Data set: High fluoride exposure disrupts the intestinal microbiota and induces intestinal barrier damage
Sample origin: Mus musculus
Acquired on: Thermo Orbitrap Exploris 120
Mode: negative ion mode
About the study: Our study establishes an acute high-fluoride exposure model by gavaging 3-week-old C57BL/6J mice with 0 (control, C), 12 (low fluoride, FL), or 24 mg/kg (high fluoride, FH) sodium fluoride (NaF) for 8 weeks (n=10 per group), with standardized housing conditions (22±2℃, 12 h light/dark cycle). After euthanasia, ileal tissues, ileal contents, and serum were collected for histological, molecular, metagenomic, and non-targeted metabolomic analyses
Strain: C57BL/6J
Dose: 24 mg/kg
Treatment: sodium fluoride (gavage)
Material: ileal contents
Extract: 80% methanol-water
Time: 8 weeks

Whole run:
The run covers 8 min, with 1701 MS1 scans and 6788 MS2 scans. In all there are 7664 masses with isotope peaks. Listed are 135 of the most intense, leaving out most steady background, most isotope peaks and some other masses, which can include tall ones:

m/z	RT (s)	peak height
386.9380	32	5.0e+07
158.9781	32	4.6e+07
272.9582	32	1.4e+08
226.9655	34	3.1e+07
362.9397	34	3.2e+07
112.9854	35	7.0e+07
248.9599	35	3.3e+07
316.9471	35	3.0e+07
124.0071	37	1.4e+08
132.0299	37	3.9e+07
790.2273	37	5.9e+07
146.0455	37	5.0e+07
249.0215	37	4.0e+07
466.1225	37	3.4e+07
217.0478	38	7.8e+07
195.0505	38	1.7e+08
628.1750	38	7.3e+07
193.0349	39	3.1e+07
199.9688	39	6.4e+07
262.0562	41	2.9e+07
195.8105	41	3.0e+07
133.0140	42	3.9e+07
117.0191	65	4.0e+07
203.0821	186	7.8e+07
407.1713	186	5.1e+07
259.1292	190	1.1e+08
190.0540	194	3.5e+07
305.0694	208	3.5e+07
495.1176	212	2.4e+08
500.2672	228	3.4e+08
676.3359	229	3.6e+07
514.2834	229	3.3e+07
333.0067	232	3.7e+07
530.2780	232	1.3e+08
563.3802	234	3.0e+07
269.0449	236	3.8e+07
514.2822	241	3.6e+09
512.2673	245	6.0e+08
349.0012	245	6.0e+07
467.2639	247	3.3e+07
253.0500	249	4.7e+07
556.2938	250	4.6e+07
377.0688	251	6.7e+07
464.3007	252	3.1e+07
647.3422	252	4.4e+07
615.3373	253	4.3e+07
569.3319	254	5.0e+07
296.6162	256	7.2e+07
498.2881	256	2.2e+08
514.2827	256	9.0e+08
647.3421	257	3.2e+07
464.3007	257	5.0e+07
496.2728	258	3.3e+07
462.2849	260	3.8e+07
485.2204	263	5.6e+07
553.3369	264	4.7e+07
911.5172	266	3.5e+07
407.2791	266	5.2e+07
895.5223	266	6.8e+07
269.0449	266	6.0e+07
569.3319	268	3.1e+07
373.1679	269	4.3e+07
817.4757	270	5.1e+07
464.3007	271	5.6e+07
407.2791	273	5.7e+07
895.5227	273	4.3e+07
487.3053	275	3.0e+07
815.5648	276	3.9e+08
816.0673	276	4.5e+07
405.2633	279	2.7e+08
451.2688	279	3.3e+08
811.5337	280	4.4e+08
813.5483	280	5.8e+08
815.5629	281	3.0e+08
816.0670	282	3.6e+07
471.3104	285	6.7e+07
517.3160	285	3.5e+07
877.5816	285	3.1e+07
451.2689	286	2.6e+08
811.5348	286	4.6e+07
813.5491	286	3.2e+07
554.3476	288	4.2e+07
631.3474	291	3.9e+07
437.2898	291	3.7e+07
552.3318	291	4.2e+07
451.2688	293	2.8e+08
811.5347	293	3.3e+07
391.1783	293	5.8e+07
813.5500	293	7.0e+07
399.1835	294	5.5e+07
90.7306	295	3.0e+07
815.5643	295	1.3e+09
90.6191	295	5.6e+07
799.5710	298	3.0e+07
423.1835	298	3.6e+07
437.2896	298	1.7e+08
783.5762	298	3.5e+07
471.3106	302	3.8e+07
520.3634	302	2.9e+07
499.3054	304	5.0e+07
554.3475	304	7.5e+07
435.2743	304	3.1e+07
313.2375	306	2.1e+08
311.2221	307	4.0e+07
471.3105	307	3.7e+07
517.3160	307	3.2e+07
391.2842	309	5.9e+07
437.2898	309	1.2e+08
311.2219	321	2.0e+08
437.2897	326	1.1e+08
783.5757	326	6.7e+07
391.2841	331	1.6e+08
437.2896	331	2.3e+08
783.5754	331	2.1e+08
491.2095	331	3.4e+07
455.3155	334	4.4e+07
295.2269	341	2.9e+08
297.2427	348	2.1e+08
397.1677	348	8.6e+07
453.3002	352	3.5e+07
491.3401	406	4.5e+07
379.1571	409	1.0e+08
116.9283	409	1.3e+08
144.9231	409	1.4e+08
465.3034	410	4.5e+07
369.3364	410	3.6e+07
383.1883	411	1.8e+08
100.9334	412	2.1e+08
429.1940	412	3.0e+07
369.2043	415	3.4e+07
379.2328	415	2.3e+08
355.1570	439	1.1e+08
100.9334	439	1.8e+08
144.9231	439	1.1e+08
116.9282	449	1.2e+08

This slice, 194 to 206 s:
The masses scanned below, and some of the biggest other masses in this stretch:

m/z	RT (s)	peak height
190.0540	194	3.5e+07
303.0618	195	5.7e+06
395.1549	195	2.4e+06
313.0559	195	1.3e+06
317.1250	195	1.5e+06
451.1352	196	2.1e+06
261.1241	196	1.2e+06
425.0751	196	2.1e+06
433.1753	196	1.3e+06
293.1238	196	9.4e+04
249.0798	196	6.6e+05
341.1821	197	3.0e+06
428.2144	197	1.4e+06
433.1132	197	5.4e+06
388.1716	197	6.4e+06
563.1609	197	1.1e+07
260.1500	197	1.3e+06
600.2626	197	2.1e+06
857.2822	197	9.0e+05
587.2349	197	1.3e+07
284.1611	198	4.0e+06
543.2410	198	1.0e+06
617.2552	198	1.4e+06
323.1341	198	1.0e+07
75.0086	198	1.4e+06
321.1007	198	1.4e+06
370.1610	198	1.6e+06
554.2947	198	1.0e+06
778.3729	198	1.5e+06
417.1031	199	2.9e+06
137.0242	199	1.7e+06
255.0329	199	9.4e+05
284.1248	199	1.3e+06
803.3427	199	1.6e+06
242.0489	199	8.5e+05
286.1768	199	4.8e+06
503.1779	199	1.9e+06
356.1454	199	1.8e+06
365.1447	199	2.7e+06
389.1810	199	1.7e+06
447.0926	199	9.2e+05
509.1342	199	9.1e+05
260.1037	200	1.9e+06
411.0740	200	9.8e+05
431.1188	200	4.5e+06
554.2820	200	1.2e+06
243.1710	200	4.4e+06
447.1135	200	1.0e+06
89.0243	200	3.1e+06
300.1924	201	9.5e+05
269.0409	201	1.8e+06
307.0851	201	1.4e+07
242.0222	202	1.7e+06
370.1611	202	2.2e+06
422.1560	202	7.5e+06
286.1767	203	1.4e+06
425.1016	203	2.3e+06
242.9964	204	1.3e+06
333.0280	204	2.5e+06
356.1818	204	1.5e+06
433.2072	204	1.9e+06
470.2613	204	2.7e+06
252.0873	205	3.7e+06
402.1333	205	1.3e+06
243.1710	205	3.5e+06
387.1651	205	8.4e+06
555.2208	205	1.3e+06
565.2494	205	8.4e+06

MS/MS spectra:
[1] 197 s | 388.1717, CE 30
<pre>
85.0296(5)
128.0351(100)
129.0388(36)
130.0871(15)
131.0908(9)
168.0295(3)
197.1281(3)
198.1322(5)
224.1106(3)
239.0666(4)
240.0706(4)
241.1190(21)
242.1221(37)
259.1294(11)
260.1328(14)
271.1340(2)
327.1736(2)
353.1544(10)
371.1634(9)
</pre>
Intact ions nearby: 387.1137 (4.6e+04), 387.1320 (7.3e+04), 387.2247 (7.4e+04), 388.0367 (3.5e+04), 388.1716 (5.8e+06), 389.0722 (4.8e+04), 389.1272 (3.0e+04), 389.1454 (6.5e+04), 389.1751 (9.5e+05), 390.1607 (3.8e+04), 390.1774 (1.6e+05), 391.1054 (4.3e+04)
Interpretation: C16H26N3O8-; most likely C16H27N3O8 as [M-H]-. No structure assigned. (p = 0.99).
Peak assignments:
- 85.0296: C4H5O2-
- 128.0351: C5H6NO3-
- 130.0871: C6H12NO2-
- 241.1190: C11H17N2O4-
- 259.1294: C11H19N2O5-

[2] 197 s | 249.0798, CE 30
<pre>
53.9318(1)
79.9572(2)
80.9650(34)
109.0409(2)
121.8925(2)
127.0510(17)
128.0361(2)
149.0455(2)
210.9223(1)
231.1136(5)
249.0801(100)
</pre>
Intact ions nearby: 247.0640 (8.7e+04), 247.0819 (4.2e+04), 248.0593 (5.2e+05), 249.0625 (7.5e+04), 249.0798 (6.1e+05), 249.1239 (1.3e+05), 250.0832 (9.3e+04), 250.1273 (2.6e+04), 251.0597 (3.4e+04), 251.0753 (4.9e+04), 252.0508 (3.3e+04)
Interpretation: Tentative composition C10H17O5S-. This ion alone may not settle the call. (p = 0.66).
Peak assignments:
- 80.9650: HO3S-
- 149.0455: C5H9O5-
- 249.0801: C10H17O5S- (precursor)

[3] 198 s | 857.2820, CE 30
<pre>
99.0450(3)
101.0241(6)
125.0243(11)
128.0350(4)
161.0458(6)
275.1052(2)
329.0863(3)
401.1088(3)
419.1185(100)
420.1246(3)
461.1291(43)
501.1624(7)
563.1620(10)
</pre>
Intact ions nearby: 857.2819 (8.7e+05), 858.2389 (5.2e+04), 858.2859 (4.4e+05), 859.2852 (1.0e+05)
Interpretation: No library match. No confident formula. Low-mass fragments fit 125.0243 C6H5O3-, 101.0241 C4H5O3-.

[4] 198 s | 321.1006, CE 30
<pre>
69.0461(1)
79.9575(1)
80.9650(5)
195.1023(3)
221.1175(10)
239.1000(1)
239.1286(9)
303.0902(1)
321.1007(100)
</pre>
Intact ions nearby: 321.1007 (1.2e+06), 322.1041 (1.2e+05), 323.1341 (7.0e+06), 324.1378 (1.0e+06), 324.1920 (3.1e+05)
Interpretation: Tentative composition C13H21O7S-. (p = 0.79).
Peak assignments:
- 80.9650: HO3S-
- 195.1023: C11H15O3-
- 221.1175: C13H17O3-
- 239.1286: C13H19O4-
- 303.0902: C13H19O6S-
- 321.1007: C13H21O7S- (precursor)

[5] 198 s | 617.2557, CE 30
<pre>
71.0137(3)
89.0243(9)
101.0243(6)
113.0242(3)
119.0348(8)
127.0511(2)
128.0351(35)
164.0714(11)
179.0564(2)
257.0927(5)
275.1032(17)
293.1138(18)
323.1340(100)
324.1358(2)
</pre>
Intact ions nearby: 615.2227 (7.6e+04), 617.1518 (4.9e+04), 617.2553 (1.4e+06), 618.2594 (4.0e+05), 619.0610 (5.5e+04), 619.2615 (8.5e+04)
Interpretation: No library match. No confident formula. Low-mass fragments fit 128.0351 C5H6NO3-, 119.0348 C4H7O4-, 101.0243 C4H5O3-, 89.0243 C3H5O3-.

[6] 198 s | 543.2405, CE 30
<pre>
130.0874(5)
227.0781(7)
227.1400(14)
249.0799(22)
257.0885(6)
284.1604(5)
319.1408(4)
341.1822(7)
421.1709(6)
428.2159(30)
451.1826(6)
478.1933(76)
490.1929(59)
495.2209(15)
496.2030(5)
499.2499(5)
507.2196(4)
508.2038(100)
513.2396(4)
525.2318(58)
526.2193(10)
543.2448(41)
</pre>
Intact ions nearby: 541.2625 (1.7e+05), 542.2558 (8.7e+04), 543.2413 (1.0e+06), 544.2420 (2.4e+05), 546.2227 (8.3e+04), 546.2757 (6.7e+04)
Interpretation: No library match. No confident formula. Neutral losses: H2O + NH3 to 508.2038. Low-mass fragments fit 130.0874 C6H12NO2-.

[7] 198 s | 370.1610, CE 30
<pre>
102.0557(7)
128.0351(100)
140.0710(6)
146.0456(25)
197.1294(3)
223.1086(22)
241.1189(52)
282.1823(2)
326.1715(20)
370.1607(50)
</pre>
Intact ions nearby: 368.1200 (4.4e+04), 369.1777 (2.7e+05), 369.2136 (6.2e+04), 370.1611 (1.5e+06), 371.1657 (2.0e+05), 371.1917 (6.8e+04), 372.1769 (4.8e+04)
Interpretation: Appears at about the same time as scan 1, and the two masses fit one molecule, C16H27N3O8, as [M-H]- there and [M-H-H2O]- here. That would make the ion C16H24N3O7-.
Peak assignments:
- 102.0557: C4H8NO2-
- 128.0351: C5H6NO3-
- 140.0710: C7H10NO2-
- 146.0456: C5H8NO4-
- 223.1086: C11H15N2O3-
- 241.1189: C11H17N2O4-
- 326.1715: C15H24N3O5-
- 370.1607: C16H24N3O7- (precursor)

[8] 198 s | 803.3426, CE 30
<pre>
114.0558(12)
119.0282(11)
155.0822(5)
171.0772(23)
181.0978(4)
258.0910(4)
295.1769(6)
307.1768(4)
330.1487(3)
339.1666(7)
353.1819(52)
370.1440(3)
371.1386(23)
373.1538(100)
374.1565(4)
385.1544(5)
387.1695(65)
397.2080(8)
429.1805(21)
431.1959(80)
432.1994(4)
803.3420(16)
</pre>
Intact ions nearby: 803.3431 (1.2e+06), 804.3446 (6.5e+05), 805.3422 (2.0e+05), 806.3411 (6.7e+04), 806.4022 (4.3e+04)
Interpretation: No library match. No confident formula. Low-mass fragments fit 171.0772 C7H11N2O3-, 114.0558 C5H8NO2-.

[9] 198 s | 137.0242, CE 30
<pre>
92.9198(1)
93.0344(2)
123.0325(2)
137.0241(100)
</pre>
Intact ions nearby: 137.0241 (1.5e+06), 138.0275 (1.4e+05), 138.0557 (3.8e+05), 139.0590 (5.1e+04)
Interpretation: [M-H]- of C7H6O3; best candidate, uncertain: Salicylic acid, O=C(O)c1ccccc1O.

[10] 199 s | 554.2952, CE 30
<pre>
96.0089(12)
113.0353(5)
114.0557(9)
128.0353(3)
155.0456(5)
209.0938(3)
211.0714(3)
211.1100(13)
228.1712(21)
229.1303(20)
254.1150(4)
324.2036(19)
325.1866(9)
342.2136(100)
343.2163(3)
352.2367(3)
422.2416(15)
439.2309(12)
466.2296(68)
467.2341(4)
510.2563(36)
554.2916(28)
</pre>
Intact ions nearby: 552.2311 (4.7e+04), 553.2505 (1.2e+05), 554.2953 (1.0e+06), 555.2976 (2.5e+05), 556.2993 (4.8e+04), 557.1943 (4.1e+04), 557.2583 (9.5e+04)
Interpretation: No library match. No confident formula. Low-mass fragments fit 155.0456 C6H7N2O3-, 114.0557 C5H8NO2-, 96.0089 C4H2NO2-.

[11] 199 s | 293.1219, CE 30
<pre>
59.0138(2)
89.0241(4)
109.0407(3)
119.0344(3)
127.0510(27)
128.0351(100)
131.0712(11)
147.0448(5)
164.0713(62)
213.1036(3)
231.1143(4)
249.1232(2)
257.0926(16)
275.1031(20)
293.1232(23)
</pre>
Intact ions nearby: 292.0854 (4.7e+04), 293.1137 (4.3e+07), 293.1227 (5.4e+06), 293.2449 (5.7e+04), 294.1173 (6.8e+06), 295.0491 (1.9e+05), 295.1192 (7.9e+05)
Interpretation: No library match. No confident formula. Low-mass fragments fit 131.0712 C6H11O3-, 128.0351 C5H6NO3-, 127.0510 C5H7N2O2-. The spectrum may be mixed.

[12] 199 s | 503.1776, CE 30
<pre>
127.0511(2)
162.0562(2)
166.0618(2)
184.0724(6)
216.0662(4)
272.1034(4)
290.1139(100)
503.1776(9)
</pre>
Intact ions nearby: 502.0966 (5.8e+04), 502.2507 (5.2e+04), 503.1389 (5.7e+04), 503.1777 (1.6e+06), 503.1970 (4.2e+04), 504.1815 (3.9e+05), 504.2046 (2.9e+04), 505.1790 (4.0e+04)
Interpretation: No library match. Ranked ion formulas (unconfirmed): C23H27N4O9- 0.59. The first would be C23H28N4O9 as [M-H]-. Assuming C23H27N4O9-: assigned product ions: 290.1139 C14H16N3O4-, 184.0724 C7H10N3O3-.

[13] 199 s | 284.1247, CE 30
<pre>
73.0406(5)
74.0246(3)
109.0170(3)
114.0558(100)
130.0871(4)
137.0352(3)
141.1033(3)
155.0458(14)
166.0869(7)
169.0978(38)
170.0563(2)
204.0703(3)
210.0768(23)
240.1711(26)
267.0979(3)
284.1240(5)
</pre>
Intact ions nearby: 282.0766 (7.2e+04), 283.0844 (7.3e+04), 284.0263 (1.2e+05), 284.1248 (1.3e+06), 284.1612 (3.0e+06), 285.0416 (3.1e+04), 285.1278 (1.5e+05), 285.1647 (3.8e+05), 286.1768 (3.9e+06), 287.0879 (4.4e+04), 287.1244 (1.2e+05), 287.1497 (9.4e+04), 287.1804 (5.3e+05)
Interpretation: C12H18N3O5-; most likely C12H19N3O5 as [M-H]-. No structure assigned. (p = 0.85) The spectrum may be mixed.
Peak assignments:
- 73.0406: C2H5N2O-
- 114.0558: C5H8NO2-
- 155.0458: C6H7N2O3-
- 166.0869: C9H12NO2-
- 169.0978: C8H13N2O2-
- 210.0768: C10H12NO4-
- 284.1240: C12H18N3O5- (precursor)

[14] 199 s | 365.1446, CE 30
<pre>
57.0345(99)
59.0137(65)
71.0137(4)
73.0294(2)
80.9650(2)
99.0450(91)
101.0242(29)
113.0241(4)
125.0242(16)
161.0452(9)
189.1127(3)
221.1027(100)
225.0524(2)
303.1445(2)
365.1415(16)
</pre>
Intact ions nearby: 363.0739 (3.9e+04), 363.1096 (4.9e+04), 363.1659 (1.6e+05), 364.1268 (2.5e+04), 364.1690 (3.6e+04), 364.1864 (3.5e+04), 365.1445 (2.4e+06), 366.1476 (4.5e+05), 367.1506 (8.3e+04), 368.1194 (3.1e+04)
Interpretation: Tentatively CC(C)OC1OC(COC(=O)CC(C)(O)CC(=O)O)C(O)C(O)C1O or a related isomer (C15H26O10, [M-H]-). (p = 0.51).
Candidates for C15H26O10 [M-H]-, with the chance of each:
- CC(C)OC1OC(COC(=O)CC(C)(O)CC(=O)O)C(O)C(O)C1O 26%
- CC(C)OC1OC(CO)C(OC(=O)CC(C)(O)CC(=O)O)C(O)C1O 8%
- not listed 66%
Peak assignments:
- 57.0345: C3H5O-
- 59.0137: C2H3O2-
- 99.0450: C5H7O2-
- 101.0242: C4H5O3-
- 125.0242: C6H5O3-
- 161.0452: C6H9O5-
- 221.1027: C9H17O6-
- 365.1415: C15H25O10- (precursor)

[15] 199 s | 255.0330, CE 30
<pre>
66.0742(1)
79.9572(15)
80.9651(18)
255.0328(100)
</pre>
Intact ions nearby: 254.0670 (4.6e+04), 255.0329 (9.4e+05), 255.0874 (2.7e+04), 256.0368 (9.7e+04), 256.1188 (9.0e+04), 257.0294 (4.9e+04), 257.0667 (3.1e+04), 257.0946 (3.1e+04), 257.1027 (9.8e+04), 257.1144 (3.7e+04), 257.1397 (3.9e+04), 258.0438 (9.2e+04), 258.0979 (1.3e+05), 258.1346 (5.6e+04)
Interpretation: Tentative composition C11H11O5S-. (p = 0.70).
Peak assignments:
- 80.9651: HO3S-
- 255.0328: C11H11O5S- (precursor)

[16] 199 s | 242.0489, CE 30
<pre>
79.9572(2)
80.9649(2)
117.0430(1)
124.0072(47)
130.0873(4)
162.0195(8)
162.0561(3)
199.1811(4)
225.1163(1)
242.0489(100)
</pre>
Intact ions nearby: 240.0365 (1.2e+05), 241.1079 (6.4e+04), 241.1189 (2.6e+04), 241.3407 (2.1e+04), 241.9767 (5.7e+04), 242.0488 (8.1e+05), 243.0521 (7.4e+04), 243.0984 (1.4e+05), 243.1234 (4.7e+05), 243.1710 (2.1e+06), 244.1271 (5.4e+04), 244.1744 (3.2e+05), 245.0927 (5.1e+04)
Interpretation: [M-H]- of C10H13NO4S, probably phenylacetyltaurine, O=C(Cc1ccccc1)NCCS(=O)(=O)O. (p = 0.73).
Candidates for C10H13NO4S [M-H]-, with the chance of each:
- phenylacetyltaurine, O=C(Cc1ccccc1)NCCS(=O)(=O)O 73%
- not listed 27%
Peak assignments:
- 80.9649: HO3S-
- 124.0072: C2H6NO3S- taurine
- 162.0561: C9H8NO2-
- 242.0489: C10H12NO4S- (precursor)

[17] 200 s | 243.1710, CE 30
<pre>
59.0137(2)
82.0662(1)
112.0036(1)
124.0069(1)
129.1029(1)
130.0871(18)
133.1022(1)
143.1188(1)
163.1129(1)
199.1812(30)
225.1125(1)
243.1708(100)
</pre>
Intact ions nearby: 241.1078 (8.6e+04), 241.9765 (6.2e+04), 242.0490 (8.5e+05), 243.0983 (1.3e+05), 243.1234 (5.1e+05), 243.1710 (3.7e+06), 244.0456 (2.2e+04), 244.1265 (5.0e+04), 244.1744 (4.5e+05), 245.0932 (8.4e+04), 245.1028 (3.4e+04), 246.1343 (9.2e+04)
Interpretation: Tentatively Leucylleucine, CC(C)CC(N)C(=O)NC(CC(C)C)C(=O)O or a related isomer (C12H24N2O3, [M-H]-). (p = 0.65).
Candidates for C12H24N2O3 [M-H]-, with the chance of each:
- Leucylleucine, CC(C)CC(N)C(=O)NC(CC(C)C)C(=O)O 16%
- H-Leu-Ile-OH, CCC(C)C(NC(=O)C(N)CC(C)C)C(=O)O 7%
- H-Ile-Leu-OH, CCC(C)C(N)C(=O)NC(CC(C)C)C(=O)O 4%
- Isoleucylisoleucine, CCC(C)C(N)C(=O)NC(C(=O)O)C(C)CC 4%
- not listed 69%
Peak assignments:
- 59.0137: C2H3O2-
- 130.0871: C6H12NO2-
- 199.1812: C11H23N2O-
- 243.1708: C12H23N2O3- (precursor)

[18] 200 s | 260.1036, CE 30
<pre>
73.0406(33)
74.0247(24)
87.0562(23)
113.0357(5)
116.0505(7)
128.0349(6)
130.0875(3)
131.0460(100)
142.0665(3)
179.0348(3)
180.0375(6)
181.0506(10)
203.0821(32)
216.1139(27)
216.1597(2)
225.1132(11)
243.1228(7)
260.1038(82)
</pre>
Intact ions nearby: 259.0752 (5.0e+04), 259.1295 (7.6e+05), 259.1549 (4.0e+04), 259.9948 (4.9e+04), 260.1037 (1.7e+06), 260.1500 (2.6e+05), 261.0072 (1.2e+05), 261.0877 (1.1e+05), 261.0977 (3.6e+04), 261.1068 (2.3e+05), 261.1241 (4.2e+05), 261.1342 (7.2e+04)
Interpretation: Composition C13H14N3O3-; not identified further. (p = 1.00).
Peak assignments:
- 73.0406: C2H5N2O-
- 74.0247: C2H4NO2-
- 87.0562: C3H7N2O-
- 113.0357: C4H5N2O2-
- 116.0505: C8H6N-
- 128.0349: C5H6NO3-
- 131.0460: C4H7N2O3-
- 203.0821: C11H11N2O2-
- 216.1139: C12H14N3O-
- 260.1038: C13H14N3O3- (precursor)

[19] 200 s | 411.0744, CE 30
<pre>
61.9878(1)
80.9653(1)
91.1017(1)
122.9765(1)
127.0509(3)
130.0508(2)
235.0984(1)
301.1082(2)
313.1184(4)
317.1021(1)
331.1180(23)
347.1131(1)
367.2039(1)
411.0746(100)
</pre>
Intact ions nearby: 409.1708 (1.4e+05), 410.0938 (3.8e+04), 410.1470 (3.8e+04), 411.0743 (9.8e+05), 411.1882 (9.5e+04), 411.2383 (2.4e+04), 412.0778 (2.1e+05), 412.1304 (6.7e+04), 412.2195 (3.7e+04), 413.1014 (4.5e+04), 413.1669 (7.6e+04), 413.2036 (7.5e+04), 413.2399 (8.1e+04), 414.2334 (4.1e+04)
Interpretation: C18H19O9S-; most likely C18H20O9S as [M-H]-. No structure assigned. A better scan would help confirm this. (p = 0.75).
Peak assignments:
- 80.9653: HO3S-
- 301.1082: C17H17O5-
- 331.1180: C18H19O6-
- 347.1131: C18H19O7-
- 411.0746: C18H19O9S- (precursor)

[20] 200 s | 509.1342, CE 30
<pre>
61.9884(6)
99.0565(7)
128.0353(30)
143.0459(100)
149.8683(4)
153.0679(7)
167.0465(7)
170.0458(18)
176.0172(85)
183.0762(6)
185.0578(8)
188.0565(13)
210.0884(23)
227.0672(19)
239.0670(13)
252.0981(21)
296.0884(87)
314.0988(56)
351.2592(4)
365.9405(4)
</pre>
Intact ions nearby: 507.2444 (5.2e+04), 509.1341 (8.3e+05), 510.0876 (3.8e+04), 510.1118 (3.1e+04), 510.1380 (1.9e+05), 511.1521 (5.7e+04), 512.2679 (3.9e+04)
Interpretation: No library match. No confident formula. Low-mass fragments fit 170.0458 C7H8NO4-, 143.0459 C5H7N2O3-, 128.0353 C5H6NO3-, 99.0565 C4H7N2O-.

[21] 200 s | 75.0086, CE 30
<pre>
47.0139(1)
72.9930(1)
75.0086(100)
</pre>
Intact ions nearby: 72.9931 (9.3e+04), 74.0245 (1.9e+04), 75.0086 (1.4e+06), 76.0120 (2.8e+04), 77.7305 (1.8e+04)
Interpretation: Composition C2H3O3-; not identified further. A better scan would help confirm this.

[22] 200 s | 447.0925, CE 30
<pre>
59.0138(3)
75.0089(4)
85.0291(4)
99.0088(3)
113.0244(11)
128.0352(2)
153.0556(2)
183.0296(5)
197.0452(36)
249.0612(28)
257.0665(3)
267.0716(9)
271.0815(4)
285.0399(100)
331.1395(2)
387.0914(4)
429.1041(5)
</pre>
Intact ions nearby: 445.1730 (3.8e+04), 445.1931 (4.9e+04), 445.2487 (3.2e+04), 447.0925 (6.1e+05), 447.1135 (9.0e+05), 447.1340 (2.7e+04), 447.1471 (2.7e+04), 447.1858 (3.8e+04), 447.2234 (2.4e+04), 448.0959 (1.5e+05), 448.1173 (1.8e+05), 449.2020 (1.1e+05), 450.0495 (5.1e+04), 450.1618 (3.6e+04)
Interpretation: C21H19O11-; most likely C21H20O11 as [M-H]-. No structure assigned. (p = 0.99).
Candidates for C21H20O11 [M-H]-, with the chance of each:
- Maritimetin-6-O-glucoside, O=C1C(=Cc2ccc(O)c(O)c2)Oc2c1ccc(OC1OC(CO)C(O)C(O)C1O)c2O 5%
- Luteolin-4'-O-glucoside, O=c1cc(-c2ccc(OC3OC(CO)C(O)C(O)C3O)c(O)c2)oc2cc(O)cc(O)c12 5%
- Plantaginin, O=c1cc(-c2ccc(O)cc2)oc2cc(OC3OC(CO)C(O)C(O)C3O)c(O)c(O)c12 4%
- not listed 86%
Peak assignments:
- 113.0244: C5H5O3-
- 183.0296: C8H7O5-
- 197.0452: C9H9O5-
- 249.0612: C9H13O8-
- 285.0399: C15H9O6-

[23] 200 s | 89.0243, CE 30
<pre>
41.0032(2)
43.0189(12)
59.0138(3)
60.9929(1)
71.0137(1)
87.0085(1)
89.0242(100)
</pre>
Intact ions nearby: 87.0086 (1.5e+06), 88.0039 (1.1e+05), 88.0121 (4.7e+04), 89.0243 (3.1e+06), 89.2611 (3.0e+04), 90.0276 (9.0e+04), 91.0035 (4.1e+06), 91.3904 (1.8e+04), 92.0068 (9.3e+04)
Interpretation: Composition C3H5O3-; not identified further. (p = 1.00).
Peak assignments:
- 41.0032: C2HO-
- 43.0189: C2H3O-
- 59.0138: C2H3O2-
- 60.9929: CHO3-
- 71.0137: C3H3O2-
- 89.0242: C3H5O3- (precursor)

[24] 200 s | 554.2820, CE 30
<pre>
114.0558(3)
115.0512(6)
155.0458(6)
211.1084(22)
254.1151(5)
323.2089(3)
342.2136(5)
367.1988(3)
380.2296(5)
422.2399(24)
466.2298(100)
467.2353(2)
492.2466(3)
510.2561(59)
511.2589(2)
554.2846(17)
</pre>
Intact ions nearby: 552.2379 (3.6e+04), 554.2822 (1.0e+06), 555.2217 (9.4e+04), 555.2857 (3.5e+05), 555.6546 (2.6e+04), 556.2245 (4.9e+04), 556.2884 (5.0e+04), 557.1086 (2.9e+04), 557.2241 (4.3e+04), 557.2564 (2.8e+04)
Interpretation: C25H40N5O9-; most likely C25H41N5O9 as [M-H]-. No structure assigned. (p = 0.98). Likely class: Polypeptides.
Candidates for C25H41N5O9 [M-H]-, with the chance of each:
- CC(=O)NC(C(=O)NC(C(=O)NC(C(=O)N1CCCC1C(=O)N1CCCC1C(=O)O)C(C)C)C(C)O)C(C)O (in silico) 20%
- not listed 80%
Peak assignments:
- 115.0512: C4H7N2O2-
- 155.0458: C6H7N2O3-
- 211.1084: C10H15N2O3-
- 380.2296: C18H30N5O4-
- 422.2399: C20H32N5O5-
- 466.2298: C21H32N5O7-
- 510.2561: C23H36N5O8-
- 554.2846: C25H40N5O9- (precursor)

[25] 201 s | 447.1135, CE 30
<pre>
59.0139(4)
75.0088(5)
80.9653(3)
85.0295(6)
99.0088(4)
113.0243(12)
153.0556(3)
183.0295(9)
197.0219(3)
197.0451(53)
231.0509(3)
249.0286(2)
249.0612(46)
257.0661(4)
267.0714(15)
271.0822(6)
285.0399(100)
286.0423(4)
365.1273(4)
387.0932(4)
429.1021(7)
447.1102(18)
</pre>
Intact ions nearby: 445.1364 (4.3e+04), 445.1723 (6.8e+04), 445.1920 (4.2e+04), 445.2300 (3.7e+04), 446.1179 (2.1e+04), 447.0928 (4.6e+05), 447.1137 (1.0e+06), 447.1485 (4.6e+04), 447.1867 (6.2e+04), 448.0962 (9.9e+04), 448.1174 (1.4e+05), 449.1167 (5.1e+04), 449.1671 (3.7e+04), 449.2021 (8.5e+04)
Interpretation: Composition C18H23O13-; not identified further. (p = 1.00).
Peak assignments:
- 59.0139: C2H3O2-
- 75.0088: C2H3O3-
- 85.0295: C4H5O2-
- 99.0088: C4H3O3-
- 113.0243: C5H5O3-
- 183.0295: C8H7O5-
- 197.0451: C9H9O5-
- 249.0612: C9H13O8-
- 267.0714: C9H15O9-
- 271.0822: C12H15O7-
- 285.0399: C15H9O6-
- 387.0932: C16H19O11-
- 429.1021: C18H21O12-
- 447.1102: C18H23O13- (precursor)

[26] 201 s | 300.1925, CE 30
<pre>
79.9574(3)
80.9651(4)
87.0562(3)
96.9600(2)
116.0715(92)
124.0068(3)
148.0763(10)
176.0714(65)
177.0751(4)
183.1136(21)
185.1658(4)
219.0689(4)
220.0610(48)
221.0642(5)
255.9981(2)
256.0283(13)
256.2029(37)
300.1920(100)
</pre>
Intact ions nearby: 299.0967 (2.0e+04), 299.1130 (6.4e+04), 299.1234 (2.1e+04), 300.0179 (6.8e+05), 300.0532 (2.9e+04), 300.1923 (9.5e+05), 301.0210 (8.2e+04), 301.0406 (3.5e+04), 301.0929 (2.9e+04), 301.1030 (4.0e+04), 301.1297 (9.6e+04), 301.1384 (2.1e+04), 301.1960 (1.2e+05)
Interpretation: Tentative composition C14H26N3O4-. (p = 0.62).
Candidates for C14H27N3O4 [M-H]-, with the chance of each:
- Ala-Ile-Val, CCC(C)C(NC(=O)C(C)N)C(=O)NC(C(=O)O)C(C)C 13%
- Ala-Leu-Val, CC(C)CC(NC(=O)C(C)N)C(=O)NC(C(=O)O)C(C)C 7%
- Leu-Ala-Val, CC(C)CC(N)C(=O)NC(C)C(=O)NC(C(=O)O)C(C)C 6%
- Ile-Ala-Val, CCC(C)C(N)C(=O)NC(C)C(=O)NC(C(=O)O)C(C)C 4%
- not listed 70%
Peak assignments:
- 116.0715: C5H10NO2-
- 148.0763: C9H10NO-
- 183.1136: C9H15N2O2-
- 185.1658: C10H21N2O-
- 256.2029: C13H26N3O2-
- 300.1920: C14H26N3O4- (precursor)

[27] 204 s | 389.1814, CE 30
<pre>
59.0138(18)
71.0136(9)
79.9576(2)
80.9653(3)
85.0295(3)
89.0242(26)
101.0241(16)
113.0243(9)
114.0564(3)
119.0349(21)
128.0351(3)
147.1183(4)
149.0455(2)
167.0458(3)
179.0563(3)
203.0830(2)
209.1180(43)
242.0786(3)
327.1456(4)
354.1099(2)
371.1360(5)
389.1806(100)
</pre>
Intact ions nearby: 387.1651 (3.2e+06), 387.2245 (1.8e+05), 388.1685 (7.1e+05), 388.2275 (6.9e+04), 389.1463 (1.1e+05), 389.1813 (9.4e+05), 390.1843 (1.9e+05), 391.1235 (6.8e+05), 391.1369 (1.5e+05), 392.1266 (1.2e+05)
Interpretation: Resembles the [M-H]- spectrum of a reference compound (CC(C)=CCc1cc(OC2OC(CO)C(O)C(O)C2O)cc(CC=C(C)C)c1C(O)C(=O)O, m/z 465.2130); the precursor differs by -C6H4. (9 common, 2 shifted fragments) Likely C18H30O9, observed as [M-H]-. The link is tentative.
Peak assignments:
- 59.0138: C2H3O2-
- 71.0136: C3H3O2-
- 85.0295: C4H5O2-
- 89.0242: C3H5O3-
- 101.0241: C4H5O3-
- 113.0243: C5H5O3-
- 119.0349: C4H7O4-
- 149.0455: C5H9O5-
- 179.0563: C6H11O6-
- 209.1180: C12H17O3-
- 389.1806: C18H29O9- (precursor)

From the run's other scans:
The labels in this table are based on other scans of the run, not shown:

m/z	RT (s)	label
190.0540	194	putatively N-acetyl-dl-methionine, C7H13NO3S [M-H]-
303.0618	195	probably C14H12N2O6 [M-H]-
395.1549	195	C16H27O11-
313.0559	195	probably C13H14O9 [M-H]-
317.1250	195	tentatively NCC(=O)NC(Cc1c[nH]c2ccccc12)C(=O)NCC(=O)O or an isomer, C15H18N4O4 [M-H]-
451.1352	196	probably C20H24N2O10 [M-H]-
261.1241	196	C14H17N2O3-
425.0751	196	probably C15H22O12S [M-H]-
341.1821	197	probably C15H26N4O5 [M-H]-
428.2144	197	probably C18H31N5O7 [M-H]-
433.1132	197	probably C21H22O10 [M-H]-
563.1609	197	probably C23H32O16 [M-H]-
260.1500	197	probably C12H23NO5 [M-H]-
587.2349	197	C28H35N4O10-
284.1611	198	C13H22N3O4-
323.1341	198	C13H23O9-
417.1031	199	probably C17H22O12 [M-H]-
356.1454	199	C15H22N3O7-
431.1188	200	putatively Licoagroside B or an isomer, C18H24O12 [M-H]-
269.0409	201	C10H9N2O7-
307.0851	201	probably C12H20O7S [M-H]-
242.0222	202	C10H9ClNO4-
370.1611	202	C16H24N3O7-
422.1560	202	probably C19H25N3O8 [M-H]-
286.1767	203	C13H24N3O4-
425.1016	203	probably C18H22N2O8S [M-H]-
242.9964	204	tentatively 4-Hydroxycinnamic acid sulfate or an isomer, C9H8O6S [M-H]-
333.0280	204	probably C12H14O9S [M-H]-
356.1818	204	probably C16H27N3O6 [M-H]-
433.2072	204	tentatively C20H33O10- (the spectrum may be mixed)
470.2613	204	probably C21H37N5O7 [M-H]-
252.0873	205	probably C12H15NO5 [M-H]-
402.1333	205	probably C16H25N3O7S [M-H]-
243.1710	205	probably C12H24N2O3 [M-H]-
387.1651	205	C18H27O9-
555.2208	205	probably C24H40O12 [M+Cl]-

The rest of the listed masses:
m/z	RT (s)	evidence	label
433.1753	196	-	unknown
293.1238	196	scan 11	unknown
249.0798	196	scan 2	tentatively C10H17O5S-
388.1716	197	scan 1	probably C16H27N3O8 [M-H]-
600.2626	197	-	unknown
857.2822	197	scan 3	unknown
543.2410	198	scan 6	unknown
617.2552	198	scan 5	unknown
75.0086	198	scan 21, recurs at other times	probably C2H3O3- (perhaps background, or a peak's tail)
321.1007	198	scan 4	tentatively C13H21O7S-
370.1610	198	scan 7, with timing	probably [M-H-H2O]- of the molecule that gives 388.1716 (C16H27N3O8)
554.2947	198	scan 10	unknown
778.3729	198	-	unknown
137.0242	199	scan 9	tentatively Salicylic acid, C7H6O3 [M-H]-
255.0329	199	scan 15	tentatively C11H11O5S-
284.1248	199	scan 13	probably C12H19N3O5 [M-H]- (the spectrum may be mixed)
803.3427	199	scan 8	unknown
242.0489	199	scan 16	likely phenylacetyltaurine, C10H13NO4S [M-H]-
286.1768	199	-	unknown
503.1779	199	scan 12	unknown
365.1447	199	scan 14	tentatively CC(C)OC1OC(COC(=O)CC(C)(O)CC(=O)O)C(O)C(O)C1O or an isomer, C15H26O10 [M-H]-
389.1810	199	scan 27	probably C18H30O9 [M-H]-
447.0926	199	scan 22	probably C21H20O11 [M-H]-
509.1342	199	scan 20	unknown
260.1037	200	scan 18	C13H14N3O3-
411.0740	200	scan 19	probably C18H20O9S [M-H]-
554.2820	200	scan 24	probably C25H41N5O9 [M-H]-
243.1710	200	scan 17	tentatively Leucylleucine or an isomer, C12H24N2O3 [M-H]-
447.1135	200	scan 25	C18H23O13-
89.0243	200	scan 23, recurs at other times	C3H5O3- (perhaps background, or a peak's tail)
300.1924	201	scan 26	tentatively C14H26N3O4-
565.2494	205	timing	probably [M+HCOO]- of the molecule that gives 555.2208 (C24H40O12)

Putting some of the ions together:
- At 197 s, 2 masses probably come from one molecule, C16H27N3O8: 388.1716 [M-H]- and 370.1610 [M-H-H2O]-.
- At 205 s, 2 masses probably come from one molecule, C24H40O12: 555.2208 [M+Cl]- and 565.2494 [M+HCOO]-.